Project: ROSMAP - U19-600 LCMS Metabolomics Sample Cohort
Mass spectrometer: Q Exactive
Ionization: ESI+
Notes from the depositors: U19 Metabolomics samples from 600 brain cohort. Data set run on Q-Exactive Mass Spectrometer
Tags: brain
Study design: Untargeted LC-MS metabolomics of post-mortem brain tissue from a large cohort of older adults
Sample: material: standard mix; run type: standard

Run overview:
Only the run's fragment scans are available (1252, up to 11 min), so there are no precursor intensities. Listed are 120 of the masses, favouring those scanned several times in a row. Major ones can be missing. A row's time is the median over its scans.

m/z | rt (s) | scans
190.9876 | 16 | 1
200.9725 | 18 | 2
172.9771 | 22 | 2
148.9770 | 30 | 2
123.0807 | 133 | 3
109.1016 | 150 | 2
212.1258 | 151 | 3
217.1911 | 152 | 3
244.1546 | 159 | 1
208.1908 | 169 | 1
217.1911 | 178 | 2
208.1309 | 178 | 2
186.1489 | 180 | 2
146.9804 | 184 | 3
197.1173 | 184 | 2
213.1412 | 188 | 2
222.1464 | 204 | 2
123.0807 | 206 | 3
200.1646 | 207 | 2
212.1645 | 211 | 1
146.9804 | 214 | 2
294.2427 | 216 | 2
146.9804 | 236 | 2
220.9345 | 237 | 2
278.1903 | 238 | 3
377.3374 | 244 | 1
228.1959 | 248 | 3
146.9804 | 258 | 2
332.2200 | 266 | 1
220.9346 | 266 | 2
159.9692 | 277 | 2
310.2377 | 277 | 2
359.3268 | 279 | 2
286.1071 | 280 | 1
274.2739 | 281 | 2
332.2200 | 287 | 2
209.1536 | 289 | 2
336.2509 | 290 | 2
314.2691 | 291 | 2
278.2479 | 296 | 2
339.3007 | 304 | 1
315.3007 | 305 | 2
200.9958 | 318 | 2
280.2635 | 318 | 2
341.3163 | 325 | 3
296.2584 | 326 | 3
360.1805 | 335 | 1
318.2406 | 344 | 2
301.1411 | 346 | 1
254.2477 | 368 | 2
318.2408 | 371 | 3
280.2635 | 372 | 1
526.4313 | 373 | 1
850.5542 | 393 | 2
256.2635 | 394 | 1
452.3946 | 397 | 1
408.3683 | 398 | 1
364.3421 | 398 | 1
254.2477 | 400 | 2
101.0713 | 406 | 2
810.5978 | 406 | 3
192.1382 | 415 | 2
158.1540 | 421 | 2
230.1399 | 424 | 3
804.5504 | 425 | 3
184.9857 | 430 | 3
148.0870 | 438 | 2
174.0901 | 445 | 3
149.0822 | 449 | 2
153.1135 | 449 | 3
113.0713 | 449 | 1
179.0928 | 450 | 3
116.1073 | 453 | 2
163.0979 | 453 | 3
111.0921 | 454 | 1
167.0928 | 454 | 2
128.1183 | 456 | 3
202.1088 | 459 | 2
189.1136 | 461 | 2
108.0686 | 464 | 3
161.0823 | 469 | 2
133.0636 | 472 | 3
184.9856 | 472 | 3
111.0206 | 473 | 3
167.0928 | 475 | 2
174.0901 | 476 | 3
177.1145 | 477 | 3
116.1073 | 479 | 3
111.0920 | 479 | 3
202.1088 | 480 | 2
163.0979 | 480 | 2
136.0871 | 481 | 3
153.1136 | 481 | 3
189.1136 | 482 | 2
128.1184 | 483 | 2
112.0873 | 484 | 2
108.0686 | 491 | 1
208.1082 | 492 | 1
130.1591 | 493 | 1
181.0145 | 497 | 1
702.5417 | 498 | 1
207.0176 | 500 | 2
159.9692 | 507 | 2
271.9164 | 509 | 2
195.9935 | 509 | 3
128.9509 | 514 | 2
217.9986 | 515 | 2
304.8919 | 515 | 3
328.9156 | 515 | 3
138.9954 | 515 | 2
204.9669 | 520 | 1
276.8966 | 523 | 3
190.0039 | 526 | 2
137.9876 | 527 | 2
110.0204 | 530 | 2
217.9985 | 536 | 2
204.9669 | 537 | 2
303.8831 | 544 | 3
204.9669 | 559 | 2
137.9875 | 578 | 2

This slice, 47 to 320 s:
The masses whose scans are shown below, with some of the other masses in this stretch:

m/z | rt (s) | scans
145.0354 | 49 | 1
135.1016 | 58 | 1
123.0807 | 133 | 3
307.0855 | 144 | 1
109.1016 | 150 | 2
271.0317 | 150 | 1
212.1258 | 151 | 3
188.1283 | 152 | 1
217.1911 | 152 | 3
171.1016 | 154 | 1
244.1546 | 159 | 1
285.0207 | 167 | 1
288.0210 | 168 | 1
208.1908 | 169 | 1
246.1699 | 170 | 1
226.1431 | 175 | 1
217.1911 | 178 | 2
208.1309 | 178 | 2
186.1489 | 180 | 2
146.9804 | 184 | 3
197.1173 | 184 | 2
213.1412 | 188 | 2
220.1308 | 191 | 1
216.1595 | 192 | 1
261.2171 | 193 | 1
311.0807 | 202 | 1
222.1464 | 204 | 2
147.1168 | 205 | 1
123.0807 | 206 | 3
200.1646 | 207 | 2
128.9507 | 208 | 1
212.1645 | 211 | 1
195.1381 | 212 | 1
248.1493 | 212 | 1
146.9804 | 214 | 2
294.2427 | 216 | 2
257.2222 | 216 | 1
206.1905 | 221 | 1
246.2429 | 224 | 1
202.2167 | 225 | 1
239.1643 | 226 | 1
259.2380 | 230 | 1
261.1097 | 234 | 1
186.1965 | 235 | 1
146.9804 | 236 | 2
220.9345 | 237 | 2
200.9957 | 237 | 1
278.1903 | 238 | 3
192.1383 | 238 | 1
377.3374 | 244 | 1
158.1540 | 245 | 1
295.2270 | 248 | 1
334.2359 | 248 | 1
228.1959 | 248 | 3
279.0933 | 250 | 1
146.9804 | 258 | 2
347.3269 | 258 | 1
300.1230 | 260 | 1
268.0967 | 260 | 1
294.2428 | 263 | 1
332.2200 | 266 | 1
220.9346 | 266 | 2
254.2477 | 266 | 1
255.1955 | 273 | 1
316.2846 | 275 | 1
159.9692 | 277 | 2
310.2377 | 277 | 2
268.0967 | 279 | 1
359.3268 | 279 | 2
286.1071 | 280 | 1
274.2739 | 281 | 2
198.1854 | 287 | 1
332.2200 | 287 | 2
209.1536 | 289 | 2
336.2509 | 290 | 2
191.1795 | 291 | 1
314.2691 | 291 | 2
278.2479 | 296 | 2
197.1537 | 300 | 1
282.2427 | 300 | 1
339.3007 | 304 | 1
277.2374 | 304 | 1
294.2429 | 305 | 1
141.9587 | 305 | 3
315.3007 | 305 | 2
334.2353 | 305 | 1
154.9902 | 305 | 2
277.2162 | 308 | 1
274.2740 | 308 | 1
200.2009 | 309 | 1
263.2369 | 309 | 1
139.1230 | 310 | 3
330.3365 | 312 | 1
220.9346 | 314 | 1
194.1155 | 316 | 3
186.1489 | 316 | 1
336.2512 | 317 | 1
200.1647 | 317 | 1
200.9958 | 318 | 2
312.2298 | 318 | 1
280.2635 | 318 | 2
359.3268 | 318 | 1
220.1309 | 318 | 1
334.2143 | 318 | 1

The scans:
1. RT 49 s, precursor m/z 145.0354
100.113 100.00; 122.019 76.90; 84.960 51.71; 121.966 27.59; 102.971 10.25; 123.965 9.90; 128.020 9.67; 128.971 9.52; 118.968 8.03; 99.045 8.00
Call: No annotation.

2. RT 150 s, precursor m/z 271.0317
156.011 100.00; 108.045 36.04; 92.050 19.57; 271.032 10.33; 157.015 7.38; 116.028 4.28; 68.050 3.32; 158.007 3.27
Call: Putatively sulfamethizole (C9H10N4O2S2, [M+H]+): Cc1nnc(NS(=O)(=O)c2ccc(N)cc2)s1.
Peak formulas, by exact mass:
  271.032 precursor
  156.011 C6H6NO2S+ (piece *S(=O)(=O)c1ccc(N)cc1)
  116.028 C3H6N3S+
  108.045 C6H6NO+
  92.050 C6H6N+ (piece *c1ccc(N)cc1)

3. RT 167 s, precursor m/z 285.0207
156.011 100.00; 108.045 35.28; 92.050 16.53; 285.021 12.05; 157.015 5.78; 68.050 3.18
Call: Sulfachloropyridazine, Nc1ccc(S(=O)(=O)Nc2ccc(Cl)nn2)cc1; C10H9ClN4O2S, [M+H]+. No standard was run. Estimated probability 0.91. Likely class: Benzene and substituted derivatives.
Candidates for C10H9ClN4O2S [M+H]+, with the chance of each:
  Sulfachloropyridazine, Nc1ccc(S(=O)(=O)Nc2ccc(Cl)nn2)cc1 (91%)
  Sulfaclozine, Nc1ccc(S(=O)(=O)Nc2cncc(Cl)n2)cc1 (4%)
  not listed (5%)
Peak formulas, by exact mass:
  285.021 precursor
  156.011 C6H6NO2S+ (piece *S(=O)(=O)c1ccc(N)cc1)
  108.045 C6H6NO+
  92.050 C6H6N+ (piece *c1ccc(N)cc1)

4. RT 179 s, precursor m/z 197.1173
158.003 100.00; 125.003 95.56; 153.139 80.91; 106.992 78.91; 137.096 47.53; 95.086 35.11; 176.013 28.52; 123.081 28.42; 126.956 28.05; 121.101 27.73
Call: Best ion formula, uncertain: C11H17O3+. A better scan would help confirm this. Some main peaks are unassigned, so the spectrum may be mixed.

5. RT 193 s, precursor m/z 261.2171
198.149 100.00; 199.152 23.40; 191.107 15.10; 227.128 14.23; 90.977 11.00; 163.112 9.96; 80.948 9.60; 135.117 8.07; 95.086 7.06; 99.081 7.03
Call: Composition C13H29N2O3+; not identified further. Another ion of the same compound would help confirm this. Estimated probability 0.91.
Peak formulas, by exact mass:
  198.149 C11H20NO2+
  135.117 C10H15+
  99.081 C6H11O+
  95.086 C7H11+

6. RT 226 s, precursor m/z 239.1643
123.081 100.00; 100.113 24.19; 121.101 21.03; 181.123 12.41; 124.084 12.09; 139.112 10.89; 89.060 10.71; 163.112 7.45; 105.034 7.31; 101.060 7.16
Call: C14H23O3+; most likely C14H22O3 as [M+H]+. No structure assigned. Estimated probability 0.86.
Peak formulas, by exact mass:
  181.123 C11H17O2+ (C3H6O lost)
  163.112 C11H15O+ (C3H8O2 lost)
  139.112 C9H15O+
  123.081 C8H11O+
  121.101 C9H13+
  105.034 C7H5O+
  101.060 C5H9O2+

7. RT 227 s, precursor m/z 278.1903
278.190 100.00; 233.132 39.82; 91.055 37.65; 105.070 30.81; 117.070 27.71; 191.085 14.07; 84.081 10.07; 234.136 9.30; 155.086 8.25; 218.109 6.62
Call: Composition C20H24N+; not identified further. Estimated probability 1.00. Likely class: Dibenzocycloheptenes.
Peak formulas, by exact mass:
  278.190 precursor
  233.132 C18H17+ (C2H7N lost)
  218.109 C17H14+•
  191.085 C15H11+ (C5H13N lost)
  155.086 C12H11+
  117.070 C9H9+
  105.070 C8H9+
  91.055 C7H7+
  84.081 C5H10N+

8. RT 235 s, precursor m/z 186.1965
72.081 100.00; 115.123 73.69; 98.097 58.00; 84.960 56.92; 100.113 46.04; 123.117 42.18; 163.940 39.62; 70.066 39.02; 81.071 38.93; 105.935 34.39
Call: C10H24N3+; most likely C10H23N3 as [M+H]+. No structure assigned.

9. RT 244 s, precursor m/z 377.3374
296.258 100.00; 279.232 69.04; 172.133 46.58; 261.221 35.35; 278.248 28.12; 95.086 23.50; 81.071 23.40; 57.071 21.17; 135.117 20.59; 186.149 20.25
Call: Fragments with one fitting formula: 135.117 C10H15+, 95.086 C7H11+, 81.071 C6H9+.

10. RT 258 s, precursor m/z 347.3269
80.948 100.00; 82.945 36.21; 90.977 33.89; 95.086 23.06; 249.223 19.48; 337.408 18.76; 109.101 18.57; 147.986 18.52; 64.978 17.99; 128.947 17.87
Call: Fragments with one fitting formula: 109.101 C8H13+, 95.086 C7H11+.

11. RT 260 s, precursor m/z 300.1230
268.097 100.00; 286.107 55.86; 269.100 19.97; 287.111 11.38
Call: C17H18NO4+; most likely C17H17NO4 as [M+H]+. No structure assigned. Estimated probability 0.97. Likely class: Coumarins and derivatives.
Candidates for C17H17NO4 [M+H]+, with the chance of each:
  COC(=O)c1cc2cc3c4c(c2oc1=O)CCCN4CCC3 (in silico) (20%)
  not listed (80%)
Peak formulas, by exact mass:
  286.107 C16H16NO4+ (CH2 lost)
  268.097 C16H14NO3+ (CH4O lost)

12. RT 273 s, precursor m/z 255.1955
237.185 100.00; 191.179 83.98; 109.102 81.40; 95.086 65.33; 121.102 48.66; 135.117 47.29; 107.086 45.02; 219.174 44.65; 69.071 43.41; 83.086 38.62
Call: C15H27O3+; most likely C15H26O3 as [M+H]+. No structure assigned. Estimated probability 0.86.
Peak formulas, by exact mass:
  237.185 C15H25O2+ (H2O lost)
  219.174 C15H23O+ (2 H2O lost)
  191.179 C14H23+ (CH2O2 + H2O lost)
  135.117 C10H15+
  121.102 C9H13+
  109.102 C8H13+
  107.086 C8H11+
  95.086 C7H11+
  83.086 C6H11+
  69.071 C5H9+

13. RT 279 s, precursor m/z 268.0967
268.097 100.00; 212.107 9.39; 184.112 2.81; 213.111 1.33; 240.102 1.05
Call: Composition C16H14NO3+; not identified further. Estimated probability 0.99. Likely class: Coumarins and derivatives.
Peak formulas, by exact mass:
  268.097 precursor
  240.102 C15H14NO2+ (CO lost)
  212.107 C14H14NO+ (C2O2 lost)
  184.112 C13H14N+ (C3O3 lost)

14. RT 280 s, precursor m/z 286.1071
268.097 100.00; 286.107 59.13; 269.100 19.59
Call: Likely Coumarin 343, O=C(O)c1cc2cc3c4c(c2oc1=O)CCCN4CCC3 (C16H15NO4, [M+H]+). Estimated probability 0.75. Likely class: Coumarins and derivatives.
Candidates for C16H15NO4 [M+H]+, with the chance of each:
  Coumarin 343, O=C(O)c1cc2cc3c4c(c2oc1=O)CCCN4CCC3 (75%)
  not listed (25%)
Peak formulas, by exact mass:
  286.107 precursor
  268.097 C16H14NO3+ (H2O lost)

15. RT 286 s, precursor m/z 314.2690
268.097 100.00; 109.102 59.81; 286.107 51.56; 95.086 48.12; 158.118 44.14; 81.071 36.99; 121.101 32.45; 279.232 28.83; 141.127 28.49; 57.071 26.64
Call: Composition C18H36NO3+; not identified further. Estimated probability 0.96. Likely class: Fatty Acyls.
Peak formulas, by exact mass:
  279.232 C18H31O2+ (H2O + NH3 lost)
  158.118 C8H16NO2+
  141.127 C9H17O+
  121.101 C9H13+
  109.102 C8H13+
  95.086 C7H11+
  81.071 C6H9+
  57.071 C4H9+

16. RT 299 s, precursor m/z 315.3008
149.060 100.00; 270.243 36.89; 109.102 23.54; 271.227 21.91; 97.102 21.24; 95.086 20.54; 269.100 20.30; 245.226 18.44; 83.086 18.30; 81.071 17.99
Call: Best ion formula, uncertain: C18H39N2O2+. Another ion of the same compound would help confirm this.

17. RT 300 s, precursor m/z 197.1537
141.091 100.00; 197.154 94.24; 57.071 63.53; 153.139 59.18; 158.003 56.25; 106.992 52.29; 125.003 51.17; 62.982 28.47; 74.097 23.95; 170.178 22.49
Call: C12H21O2+; most likely C12H20O2 as [M+H]+. No structure assigned. Some main peaks are unassigned, so the spectrum may be mixed.

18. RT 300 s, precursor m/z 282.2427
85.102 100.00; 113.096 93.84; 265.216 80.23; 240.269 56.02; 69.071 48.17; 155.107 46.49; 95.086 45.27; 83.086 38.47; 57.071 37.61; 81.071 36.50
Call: Composition C17H32NO2+; not identified further. Estimated probability 0.97.
Peak formulas, by exact mass:
  265.216 C17H29O2+ (NH3 lost)
  155.107 C9H15O2+
  113.096 C7H13O+
  95.086 C7H11+
  85.102 C6H13+
  83.086 C6H11+
  81.071 C6H9+
  69.071 C5H9+
  57.071 C4H9+

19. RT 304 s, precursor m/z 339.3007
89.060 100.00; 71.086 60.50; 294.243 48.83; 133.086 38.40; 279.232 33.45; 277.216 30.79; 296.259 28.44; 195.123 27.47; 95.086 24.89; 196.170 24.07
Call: Best ion formula, uncertain: C20H39N2O2+. Another ion of the same compound would help confirm this. Estimated probability 0.53.
Peak formulas, by exact mass:
  296.259 C18H34NO2+ (C2H5N lost)
  294.243 C18H32NO2+ (C2H7N lost)
  279.232 C18H31O2+ (C2H8N2 lost)
  196.170 C12H22NO+
  95.086 C7H11+
  71.086 C5H11+

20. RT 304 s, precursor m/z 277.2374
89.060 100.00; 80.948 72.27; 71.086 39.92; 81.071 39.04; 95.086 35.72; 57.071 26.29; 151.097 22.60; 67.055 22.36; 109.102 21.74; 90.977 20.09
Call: C15H33O4+; most likely C15H32O4 as [M+H]+. No structure assigned. Estimated probability 0.97.
Candidates for C15H32O4 [M+H]+, with the chance of each:
  2-[2-(2-nonoxyethoxy)ethoxy]ethanol, CCCCCCCCCOCCOCCOCCO (27%)
  not listed (73%)
Peak formulas, by exact mass:
  151.097 C6H15O4+
  109.102 C8H13+
  95.086 C7H11+
  81.071 C6H9+
  71.086 C5H11+
  67.055 C5H7+
  57.071 C4H9+

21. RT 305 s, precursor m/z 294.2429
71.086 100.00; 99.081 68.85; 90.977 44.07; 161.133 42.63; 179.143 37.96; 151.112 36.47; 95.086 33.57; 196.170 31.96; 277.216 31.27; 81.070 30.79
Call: Tentatively the lipid FA 18:3;O amide (C18H31NO2, [M+H]+). Estimated probability 0.50.
Peak formulas, by exact mass:
  277.216 C18H29O2+ (NH3 lost)
  196.170 C12H22NO+ (C6H10O lost)
  179.143 C12H19O+
  161.133 C12H17+
  151.112 C10H15O+
  99.081 C6H11O+
  95.086 C7H11+
  81.070 C6H9+
  71.086 C5H11+

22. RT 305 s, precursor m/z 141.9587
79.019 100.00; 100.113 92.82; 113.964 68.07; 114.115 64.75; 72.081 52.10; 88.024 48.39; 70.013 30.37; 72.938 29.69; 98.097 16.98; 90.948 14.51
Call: Probably not a sample metabolite as such: iron adduct ion, FeC3H4NO2+. A better scan would help confirm this. Estimated probability 0.95.

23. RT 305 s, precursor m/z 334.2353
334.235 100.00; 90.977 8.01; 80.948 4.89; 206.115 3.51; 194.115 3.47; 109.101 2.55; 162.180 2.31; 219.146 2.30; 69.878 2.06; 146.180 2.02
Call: Composition C18H33NNaO3+; not identified further. Another ion of the same compound would help confirm this.

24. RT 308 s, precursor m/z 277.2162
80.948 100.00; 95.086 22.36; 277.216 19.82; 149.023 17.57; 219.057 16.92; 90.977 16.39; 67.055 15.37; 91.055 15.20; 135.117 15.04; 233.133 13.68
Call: Elutes with scan 21, and the two masses fit one molecule, C18H31NO2, as [M+H]+ there and [M+H-NH3]+ here. The ion is then C18H29O2+.

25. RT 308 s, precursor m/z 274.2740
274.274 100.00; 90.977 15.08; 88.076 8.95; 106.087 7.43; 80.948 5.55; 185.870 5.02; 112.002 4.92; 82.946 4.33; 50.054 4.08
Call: Composition C16H36NO2+; not identified further.

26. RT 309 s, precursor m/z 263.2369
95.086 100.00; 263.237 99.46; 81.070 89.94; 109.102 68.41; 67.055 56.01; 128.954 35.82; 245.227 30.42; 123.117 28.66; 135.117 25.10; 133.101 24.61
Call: Composition C18H31O+; not identified further. Estimated probability 1.00. Likely class: Fatty Acyls.
Peak formulas, by exact mass:
  263.237 precursor
  245.227 C18H29+ (H2O lost)
  135.117 C10H15+
  133.101 C10H13+
  123.117 C9H15+
  109.102 C8H13+
  95.086 C7H11+
  81.070 C6H9+
  67.055 C5H7+

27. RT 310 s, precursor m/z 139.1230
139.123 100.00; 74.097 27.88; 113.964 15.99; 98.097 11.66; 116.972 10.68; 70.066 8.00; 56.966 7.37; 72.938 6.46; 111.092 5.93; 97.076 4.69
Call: Best ion formula, uncertain: C8H15N2+. The call may need more than this one scan. Estimated probability 0.73.
Peak formulas, by exact mass:
  139.123 precursor
  111.092 C6H11N2+ (C2H4 lost)
  98.097 C6H12N+ (C2H3N lost)
  97.076 C5H9N2+ (C3H6 lost)
  74.097 C4H12N+ (C4H3N lost)
  70.066 C4H8N+ (C4H7N lost)

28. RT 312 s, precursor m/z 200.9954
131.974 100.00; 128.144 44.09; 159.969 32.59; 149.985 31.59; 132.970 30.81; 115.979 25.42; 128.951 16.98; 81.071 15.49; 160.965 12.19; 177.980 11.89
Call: Reads as inorganic or metal-containing ion. Estimated probability 0.80.

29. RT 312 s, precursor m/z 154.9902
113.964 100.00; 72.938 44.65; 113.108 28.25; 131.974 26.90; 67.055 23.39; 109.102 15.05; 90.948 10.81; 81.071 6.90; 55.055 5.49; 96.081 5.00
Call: Probably not a sample metabolite as such: iron adduct ion, FeC4H7N2O+. Estimated probability 0.94.

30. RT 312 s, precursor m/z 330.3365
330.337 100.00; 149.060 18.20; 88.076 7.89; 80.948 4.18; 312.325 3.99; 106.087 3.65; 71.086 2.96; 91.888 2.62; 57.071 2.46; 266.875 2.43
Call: Composition C20H44NO2+; not identified further.

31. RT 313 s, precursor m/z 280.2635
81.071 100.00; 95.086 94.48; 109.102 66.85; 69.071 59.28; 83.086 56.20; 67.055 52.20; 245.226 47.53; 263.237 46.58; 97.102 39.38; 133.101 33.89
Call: Tentatively the lipid FA 18:2 amide (C18H33NO, [M+H]+). Estimated probability 0.66.
Peak formulas, by exact mass:
  263.237 C18H31O+ (NH3 lost)
  245.226 C18H29+ (H2O + NH3 lost)
  133.101 C10H13+
  109.102 C8H13+
  97.102 C7H13+
  95.086 C7H11+
  83.086 C6H11+
  81.071 C6H9+
  69.071 C5H9+
  67.055 C5H7+

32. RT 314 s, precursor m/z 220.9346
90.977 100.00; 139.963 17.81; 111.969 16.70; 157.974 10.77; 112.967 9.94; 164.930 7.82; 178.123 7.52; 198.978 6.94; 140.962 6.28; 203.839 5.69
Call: Reads as inorganic or metal-containing ion. Estimated probability 0.80.

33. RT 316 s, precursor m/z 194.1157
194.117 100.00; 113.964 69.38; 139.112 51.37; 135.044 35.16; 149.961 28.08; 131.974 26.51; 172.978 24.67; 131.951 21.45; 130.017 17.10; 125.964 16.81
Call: Reads as inorganic or metal-containing ion. A better scan would help confirm this. Estimated probability 0.78.

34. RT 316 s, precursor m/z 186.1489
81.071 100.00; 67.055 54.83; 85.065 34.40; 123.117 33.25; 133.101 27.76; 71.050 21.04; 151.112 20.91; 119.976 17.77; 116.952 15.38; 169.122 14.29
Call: C10H20NO2+; most likely C10H16O2 as [M+NH4]+. No structure assigned. Estimated probability 0.78.
Peak formulas, by exact mass:
  169.122 C10H17O2+ (NH3 lost)
  151.112 C10H15O+ (H2O + NH3 lost)
  133.101 C10H13+ (2 H2O + NH3 lost)
  123.117 C9H15+ (CH5NO2 lost)
  85.065 C5H9O+
  81.071 C6H9+
  71.050 C4H7O+
  67.055 C5H7+

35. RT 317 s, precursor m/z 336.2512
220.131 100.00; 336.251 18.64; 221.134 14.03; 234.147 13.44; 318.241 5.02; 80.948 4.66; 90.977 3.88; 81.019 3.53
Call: C18H35NNaO3+; most likely C18H35NO3 as [M+Na]+. No structure assigned. A better scan would help confirm this. Estimated probability 0.87.
Peak formulas, by exact mass:
  336.251 precursor
  318.241 C18H33NNaO2+ (H2O lost)
  234.147 C12H21NNaO2+
  220.131 C11H19NNaO2+

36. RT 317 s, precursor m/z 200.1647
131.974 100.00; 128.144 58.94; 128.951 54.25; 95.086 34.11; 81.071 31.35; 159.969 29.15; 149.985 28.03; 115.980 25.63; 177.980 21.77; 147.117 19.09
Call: Best ion formula, uncertain: C11H22NO2+. A better scan would help confirm this. Some main peaks are unassigned, so the spectrum may be mixed.

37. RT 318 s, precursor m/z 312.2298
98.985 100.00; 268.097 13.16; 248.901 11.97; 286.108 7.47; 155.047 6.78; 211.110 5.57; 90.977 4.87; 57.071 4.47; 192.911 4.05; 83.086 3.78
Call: C14H35NO4P+; most likely C14H31O4P as [M+NH4]+. No structure assigned. Estimated probability 0.70. Likely class: Organic phosphoric acids and derivatives.
Peak formulas, by exact mass:
  211.110 C8H20O4P+
  155.047 C4H12O4P+
  98.985 H4O4P+
  57.071 C4H9+

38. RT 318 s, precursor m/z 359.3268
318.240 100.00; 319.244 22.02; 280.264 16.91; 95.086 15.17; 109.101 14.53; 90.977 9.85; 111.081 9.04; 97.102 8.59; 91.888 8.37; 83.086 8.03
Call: Best ion formula, uncertain: C20H43N2O3+. The call may need more than this one scan. Some main peaks are unassigned, so the spectrum may be mixed.

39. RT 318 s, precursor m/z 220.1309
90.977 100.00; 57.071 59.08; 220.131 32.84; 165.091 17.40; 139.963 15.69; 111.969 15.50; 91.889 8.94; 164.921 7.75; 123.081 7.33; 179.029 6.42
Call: Reads as inorganic or metal-containing ion. A better scan would help confirm this. Estimated probability 0.78.

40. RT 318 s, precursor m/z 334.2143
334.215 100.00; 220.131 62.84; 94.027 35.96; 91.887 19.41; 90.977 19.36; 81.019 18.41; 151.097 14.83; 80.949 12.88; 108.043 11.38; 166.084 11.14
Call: Best ion formula, uncertain: C18H33KNO2+. Another ion of the same compound would help confirm this. Some main peaks are unassigned, so the spectrum may be mixed.

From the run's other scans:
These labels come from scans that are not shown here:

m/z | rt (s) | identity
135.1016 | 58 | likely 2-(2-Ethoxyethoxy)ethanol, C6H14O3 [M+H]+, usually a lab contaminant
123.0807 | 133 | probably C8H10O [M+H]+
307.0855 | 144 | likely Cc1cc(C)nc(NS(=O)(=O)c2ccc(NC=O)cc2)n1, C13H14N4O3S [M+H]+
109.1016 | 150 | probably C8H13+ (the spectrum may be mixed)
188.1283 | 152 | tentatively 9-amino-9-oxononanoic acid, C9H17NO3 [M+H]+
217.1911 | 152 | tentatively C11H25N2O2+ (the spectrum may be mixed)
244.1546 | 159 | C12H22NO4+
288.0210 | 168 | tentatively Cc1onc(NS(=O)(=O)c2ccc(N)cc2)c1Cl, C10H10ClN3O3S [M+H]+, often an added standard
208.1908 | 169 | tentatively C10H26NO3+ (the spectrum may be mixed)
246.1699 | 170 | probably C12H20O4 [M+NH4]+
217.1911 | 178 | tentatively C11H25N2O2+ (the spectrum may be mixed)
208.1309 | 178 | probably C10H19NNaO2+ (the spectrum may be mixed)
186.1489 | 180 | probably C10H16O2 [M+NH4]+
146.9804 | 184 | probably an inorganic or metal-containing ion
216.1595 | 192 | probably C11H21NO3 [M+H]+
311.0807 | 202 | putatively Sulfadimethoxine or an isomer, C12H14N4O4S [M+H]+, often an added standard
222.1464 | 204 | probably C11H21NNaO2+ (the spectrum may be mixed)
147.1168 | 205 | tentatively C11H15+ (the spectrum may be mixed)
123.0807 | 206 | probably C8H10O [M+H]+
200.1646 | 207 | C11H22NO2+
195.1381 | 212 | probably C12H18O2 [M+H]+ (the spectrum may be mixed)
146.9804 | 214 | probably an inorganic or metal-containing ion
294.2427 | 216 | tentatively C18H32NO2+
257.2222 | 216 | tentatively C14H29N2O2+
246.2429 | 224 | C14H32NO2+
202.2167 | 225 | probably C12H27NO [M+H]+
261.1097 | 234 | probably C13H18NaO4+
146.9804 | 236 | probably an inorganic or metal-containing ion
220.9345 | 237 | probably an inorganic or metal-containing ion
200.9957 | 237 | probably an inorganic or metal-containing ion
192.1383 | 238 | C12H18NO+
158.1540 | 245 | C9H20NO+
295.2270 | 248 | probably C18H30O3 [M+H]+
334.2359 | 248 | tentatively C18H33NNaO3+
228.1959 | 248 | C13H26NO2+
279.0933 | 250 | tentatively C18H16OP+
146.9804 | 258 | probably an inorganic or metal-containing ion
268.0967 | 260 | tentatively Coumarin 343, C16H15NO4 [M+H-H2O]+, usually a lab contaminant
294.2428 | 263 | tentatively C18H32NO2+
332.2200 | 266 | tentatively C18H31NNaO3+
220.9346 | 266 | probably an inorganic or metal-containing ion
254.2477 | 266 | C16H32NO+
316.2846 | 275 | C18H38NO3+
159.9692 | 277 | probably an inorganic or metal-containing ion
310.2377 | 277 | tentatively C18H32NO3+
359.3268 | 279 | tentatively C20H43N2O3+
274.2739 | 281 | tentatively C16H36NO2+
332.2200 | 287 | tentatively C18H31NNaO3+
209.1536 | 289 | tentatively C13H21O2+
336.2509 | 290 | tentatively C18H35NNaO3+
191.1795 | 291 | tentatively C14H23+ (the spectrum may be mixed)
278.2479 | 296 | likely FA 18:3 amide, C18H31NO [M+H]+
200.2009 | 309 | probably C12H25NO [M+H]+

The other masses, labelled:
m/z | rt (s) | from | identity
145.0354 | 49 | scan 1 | unknown
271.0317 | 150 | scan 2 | putatively sulfamethizole, C9H10N4O2S2 [M+H]+, often an added standard
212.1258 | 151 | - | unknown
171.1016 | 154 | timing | probably [M+H-NH3]+ of the molecule that gives 188.1283 (tentatively 9-amino-9-oxononanoic acid)
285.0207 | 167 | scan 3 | Sulfachloropyridazine, C10H9ClN4O2S [M+H]+, often an added standard
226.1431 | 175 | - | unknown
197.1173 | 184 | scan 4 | tentatively C11H17O3+ (the spectrum may be mixed)
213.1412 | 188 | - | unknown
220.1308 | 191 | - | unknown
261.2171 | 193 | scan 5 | probably C13H29N2O3+
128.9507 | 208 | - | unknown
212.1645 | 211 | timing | probably [M+NH4]+ of the molecule that gives 195.1381 (C12H18O2)
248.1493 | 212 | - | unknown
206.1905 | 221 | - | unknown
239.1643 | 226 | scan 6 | probably C14H22O3 [M+H]+
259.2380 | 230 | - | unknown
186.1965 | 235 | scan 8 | probably C10H23N3 [M+H]+
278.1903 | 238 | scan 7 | C20H24N+
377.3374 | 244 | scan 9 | unknown
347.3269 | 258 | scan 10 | unknown
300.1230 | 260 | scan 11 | probably C17H17NO4 [M+H]+
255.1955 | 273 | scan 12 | probably C15H26O3 [M+H]+
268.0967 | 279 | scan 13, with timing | probably [M+H-H2O]+ of the molecule that gives 286.1071 (likely Coumarin 343), usually a lab contaminant
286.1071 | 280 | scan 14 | likely Coumarin 343, C16H15NO4 [M+H]+, usually a lab contaminant
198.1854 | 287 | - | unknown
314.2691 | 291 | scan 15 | C18H36NO3+
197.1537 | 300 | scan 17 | probably C12H20O2 [M+H]+ (the spectrum may be mixed)
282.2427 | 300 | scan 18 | C17H32NO2+
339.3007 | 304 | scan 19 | tentatively C20H39N2O2+
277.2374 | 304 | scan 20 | probably C15H32O4 [M+H]+
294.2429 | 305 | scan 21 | tentatively FA 18:3;O amide, C18H31NO2 [M+H]+
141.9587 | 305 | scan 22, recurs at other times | probably an iron adduct ion (perhaps background, or a peak's tail)
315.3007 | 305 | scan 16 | tentatively C18H39N2O2+
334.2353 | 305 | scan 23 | probably C18H33NNaO3+
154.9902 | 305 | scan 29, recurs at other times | probably an iron adduct ion (perhaps background, or a peak's tail)
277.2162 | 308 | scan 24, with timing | probably [M+H-NH3]+ of the molecule that gives 294.2429 (tentatively FA 18:3;O amide)
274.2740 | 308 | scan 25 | probably C16H36NO2+
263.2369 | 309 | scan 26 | C18H31O+
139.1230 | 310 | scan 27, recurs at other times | tentatively C8H15N2+ (perhaps background, or a peak's tail)
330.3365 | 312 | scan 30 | probably C20H44NO2+
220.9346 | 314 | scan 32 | probably an inorganic or metal-containing ion
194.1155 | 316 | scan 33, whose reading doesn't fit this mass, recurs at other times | unknown (perhaps background, or a peak's tail)
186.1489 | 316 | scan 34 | probably C10H16O2 [M+NH4]+
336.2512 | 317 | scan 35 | probably C18H35NO3 [M+Na]+
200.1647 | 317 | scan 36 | tentatively C11H22NO2+ (the spectrum may be mixed)
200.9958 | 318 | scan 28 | probably an inorganic or metal-containing ion
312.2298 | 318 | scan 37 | probably C14H31O4P [M+NH4]+
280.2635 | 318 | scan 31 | tentatively FA 18:2 amide, C18H33NO [M+H]+
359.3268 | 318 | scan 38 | tentatively C20H43N2O3+ (the spectrum may be mixed)
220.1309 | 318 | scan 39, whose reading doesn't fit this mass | unknown
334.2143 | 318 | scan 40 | tentatively C18H33KNO2+ (the spectrum may be mixed)

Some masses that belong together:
- At 152 s, 2 masses probably come from one molecule, tentatively 9-amino-9-oxononanoic acid (C9H17NO3): 188.1283 [M+H]+ and 171.1016 [M+H-NH3]+.
- At 212 s, 2 masses probably come from one molecule, C12H18O2: 195.1381 [M+H]+ and 212.1645 [M+NH4]+.
- At 280 s, 2 masses probably come from one molecule, likely Coumarin 343 (C16H15NO4), usually a lab contaminant: 286.1071 [M+H]+ and 268.0967 [M+H-H2O]+.
- At 305 s, 2 masses probably come from one molecule, tentatively FA 18:3;O amide (C18H31NO2): 294.2429 [M+H]+ and 277.2162 [M+H-NH3]+.